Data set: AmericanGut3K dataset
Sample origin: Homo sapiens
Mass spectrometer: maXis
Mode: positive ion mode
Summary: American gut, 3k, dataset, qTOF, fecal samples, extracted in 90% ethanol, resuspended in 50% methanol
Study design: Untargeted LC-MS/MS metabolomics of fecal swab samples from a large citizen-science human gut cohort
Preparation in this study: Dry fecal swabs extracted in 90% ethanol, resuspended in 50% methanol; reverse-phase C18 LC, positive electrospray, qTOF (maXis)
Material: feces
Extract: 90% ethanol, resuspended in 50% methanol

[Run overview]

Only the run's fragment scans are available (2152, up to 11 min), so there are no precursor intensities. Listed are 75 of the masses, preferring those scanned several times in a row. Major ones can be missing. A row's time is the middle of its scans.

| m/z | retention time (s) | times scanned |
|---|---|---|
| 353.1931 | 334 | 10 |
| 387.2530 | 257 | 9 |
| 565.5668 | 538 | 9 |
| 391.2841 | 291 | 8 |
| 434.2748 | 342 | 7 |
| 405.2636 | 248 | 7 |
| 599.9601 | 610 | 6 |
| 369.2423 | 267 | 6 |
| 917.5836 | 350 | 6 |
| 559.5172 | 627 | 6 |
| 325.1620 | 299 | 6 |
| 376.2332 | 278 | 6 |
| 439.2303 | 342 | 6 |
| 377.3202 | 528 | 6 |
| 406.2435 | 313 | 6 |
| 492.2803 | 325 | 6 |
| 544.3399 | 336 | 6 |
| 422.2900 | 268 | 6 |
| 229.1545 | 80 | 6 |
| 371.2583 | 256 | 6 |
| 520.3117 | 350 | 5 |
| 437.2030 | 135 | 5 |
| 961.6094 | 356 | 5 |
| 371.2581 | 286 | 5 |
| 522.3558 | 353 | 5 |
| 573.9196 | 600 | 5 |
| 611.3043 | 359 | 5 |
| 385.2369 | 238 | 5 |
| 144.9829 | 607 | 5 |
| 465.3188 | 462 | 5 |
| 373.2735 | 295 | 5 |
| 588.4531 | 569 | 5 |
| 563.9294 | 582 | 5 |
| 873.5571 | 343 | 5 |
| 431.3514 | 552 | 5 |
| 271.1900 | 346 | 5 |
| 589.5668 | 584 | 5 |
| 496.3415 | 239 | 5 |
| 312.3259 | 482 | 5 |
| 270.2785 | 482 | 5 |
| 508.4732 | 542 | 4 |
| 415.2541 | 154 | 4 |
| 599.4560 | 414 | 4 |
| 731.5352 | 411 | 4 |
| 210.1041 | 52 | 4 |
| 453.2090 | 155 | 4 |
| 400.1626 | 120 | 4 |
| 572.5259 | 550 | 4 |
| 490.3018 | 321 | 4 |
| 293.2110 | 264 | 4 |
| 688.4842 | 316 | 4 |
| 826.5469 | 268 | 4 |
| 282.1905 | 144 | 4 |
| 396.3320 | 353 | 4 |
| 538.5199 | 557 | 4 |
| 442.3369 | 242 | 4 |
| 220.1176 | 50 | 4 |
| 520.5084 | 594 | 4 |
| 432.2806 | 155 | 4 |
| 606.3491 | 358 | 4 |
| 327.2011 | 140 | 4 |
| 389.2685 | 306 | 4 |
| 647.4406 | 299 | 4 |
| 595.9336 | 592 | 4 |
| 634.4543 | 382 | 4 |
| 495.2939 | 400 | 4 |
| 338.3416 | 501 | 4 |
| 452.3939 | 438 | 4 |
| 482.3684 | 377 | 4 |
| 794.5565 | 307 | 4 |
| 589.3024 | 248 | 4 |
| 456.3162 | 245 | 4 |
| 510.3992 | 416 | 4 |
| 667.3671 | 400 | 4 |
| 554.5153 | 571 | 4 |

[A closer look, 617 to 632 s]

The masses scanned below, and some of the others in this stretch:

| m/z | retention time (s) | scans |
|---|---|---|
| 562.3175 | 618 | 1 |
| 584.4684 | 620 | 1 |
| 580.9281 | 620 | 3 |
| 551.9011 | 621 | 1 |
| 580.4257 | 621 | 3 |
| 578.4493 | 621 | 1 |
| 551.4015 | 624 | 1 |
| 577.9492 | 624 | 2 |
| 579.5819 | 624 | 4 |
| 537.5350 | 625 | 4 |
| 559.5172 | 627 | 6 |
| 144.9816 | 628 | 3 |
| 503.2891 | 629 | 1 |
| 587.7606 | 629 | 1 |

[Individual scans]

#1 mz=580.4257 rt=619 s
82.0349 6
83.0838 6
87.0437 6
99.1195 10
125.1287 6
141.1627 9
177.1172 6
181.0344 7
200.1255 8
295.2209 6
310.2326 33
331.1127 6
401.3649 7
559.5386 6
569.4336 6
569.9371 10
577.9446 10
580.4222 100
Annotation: Small ions: 141.1627 C10H21+, 87.0437 C4H7O2+. Formula: undetermined. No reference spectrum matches.

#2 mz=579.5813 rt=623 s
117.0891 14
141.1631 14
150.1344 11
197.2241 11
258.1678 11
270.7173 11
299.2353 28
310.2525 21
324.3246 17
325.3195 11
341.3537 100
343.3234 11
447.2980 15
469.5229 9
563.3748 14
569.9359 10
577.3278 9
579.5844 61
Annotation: Small ions: 141.1631 C10H21+. Ranked ion formulas (unconfirmed): C37H75N2O2+, score 0.19. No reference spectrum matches.

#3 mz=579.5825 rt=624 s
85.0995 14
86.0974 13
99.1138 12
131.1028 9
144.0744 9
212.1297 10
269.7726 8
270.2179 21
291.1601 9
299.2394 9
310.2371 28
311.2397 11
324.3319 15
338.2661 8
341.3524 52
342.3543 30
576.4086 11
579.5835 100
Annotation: Formula: undetermined. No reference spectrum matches.

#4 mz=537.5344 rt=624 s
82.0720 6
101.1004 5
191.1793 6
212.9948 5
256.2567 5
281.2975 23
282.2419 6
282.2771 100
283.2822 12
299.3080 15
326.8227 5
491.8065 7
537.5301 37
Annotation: Tentatively N-[2-(hexadecanoylamino)ethyl]hexadecanamide, CCCCCCCCCCCCCCCC(=O)NCCNC(=O)CCCCCCCCCCCCCCC or a related isomer (C34H68N2O2, [M+H]+). (p = 0.53). Likely class: Fatty Acyls. This scan alone may not settle the call.
Peaks: m/z 537.5301 precursor; m/z 282.2771 C18H36NO+; m/z 282.2419 C17H32NO2+; m/z 191.1793 C14H23+

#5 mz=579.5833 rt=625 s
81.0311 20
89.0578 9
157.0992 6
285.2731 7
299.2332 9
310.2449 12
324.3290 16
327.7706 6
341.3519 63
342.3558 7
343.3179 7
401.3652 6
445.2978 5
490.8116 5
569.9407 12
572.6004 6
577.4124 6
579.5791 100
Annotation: Ion formula probably C37H75N2O2+.

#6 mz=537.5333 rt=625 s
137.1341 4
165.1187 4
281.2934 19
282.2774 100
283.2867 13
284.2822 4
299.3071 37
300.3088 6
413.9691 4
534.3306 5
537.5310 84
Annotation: Tentatively N-[2-(hexadecanoylamino)ethyl]hexadecanamide, CCCCCCCCCCCCCCCC(=O)NCCNC(=O)CCCCCCCCCCCCCCC or a related isomer (C34H68N2O2, [M+H]+). (p = 0.61).
Peaks: m/z 537.5310 precursor; m/z 282.2774 C18H36NO+; m/z 281.2934 C18H37N2+

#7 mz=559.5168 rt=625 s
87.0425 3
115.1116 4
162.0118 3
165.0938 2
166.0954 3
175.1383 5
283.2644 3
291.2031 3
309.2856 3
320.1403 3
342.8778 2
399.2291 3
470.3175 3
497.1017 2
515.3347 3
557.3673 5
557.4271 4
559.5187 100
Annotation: Comes out with scan 4, and the two masses fit one molecule, C34H68N2O2, as [M+H]+ there and [M+Na]+ here. So this ion is probably C34H68N2NaO2+.

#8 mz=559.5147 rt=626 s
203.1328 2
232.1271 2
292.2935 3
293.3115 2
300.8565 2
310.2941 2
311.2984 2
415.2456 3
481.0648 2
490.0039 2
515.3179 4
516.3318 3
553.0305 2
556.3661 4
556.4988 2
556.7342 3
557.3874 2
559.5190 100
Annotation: Appears at about the same time as scan 4, and the two masses fit one molecule, C34H68N2O2, as [M+H]+ there and [M+Na]+ here. The ion is then C34H68N2NaO2+.

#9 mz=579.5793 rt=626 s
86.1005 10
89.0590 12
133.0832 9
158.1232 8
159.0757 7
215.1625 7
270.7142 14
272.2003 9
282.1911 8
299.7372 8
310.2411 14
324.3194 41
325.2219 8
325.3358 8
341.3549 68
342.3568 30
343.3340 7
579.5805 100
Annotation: Small ions: 159.0757 C6H11N2O3+, 89.0590 C4H9O2+. Commonly read as 89.0590 (polyethylene glycol unit), though other structures fit. Formula: undetermined. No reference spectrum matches.

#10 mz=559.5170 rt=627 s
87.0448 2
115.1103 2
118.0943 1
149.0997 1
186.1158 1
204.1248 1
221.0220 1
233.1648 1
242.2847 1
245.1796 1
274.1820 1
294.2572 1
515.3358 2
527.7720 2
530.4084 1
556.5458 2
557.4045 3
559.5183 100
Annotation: Elutes with scan 4, and the two masses fit one molecule, C34H68N2O2, as [M+H]+ there and [M+Na]+ here. So this ion is probably C34H68N2NaO2+.

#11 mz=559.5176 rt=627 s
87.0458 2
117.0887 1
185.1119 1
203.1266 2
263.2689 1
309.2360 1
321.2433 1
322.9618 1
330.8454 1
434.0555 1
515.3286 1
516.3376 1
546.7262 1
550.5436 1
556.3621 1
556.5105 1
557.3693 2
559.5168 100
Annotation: Comes out with scan 4, and together they fit one molecule, C34H68N2O2, as [M+H]+ there and [M+Na]+ here. That would make the ion C34H68N2NaO2+.

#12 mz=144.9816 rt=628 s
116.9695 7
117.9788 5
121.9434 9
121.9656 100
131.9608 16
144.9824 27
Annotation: Reads as inorganic or metal-containing ion. (p = 0.80)

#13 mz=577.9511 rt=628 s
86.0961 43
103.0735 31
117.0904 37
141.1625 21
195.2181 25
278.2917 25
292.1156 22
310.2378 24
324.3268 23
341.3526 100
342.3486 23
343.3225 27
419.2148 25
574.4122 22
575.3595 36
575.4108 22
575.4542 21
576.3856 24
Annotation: Small ions: 141.1625 C10H21+, 86.0961 C5H12N+. Commonly read as 86.0961 (leucine or isoleucine immonium), though other structures fit. Formula: undetermined. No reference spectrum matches.

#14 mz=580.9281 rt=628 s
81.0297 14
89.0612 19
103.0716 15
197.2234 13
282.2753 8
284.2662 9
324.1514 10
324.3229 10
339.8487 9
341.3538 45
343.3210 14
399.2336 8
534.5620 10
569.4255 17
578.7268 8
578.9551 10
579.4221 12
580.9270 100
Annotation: Formula: undetermined. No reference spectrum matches.

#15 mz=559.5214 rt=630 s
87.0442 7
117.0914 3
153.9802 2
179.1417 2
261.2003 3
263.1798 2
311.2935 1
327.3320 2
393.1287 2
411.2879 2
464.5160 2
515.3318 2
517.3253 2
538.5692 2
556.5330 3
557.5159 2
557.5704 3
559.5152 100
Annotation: Comes out with scan 4, and together they fit one molecule, C34H68N2O2, as [M+H]+ there and [M+Na]+ here. Going by this scan only: Small ions: 117.0914 C6H13O2+, 87.0442 C4H7O2+. Formula: undetermined. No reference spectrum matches.

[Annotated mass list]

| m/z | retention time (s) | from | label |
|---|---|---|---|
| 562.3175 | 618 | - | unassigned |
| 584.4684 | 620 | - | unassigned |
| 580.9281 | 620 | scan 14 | unassigned |
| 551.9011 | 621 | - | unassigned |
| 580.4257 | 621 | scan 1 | unassigned |
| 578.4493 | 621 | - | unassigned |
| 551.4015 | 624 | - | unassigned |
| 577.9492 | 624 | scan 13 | unassigned |
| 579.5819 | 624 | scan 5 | tentatively C37H75N2O2+ |
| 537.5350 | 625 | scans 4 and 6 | tentatively N-[2-(hexadecanoylamino)ethyl]hexadecanamide or an isomer, C34H68N2O2 [M+H]+, usually a lab contaminant |
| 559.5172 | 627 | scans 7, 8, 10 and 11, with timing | probably [M+Na]+ of the molecule that gives 537.5350 (tentatively N-[2-(hexadecanoylamino)ethyl]hexadecanamide or an isomer), usually a lab contaminant |
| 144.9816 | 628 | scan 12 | probably an inorganic or metal-containing ion |
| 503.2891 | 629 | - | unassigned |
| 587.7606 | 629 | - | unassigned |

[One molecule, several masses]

- At 625 s, 2 masses probably come from one molecule, tentatively N-[2-(hexadecanoylamino)ethyl]hexadecanamide or an isomer (C34H68N2O2), usually a lab contaminant: 537.5350 [M+H]+ and 559.5172 [M+Na]+.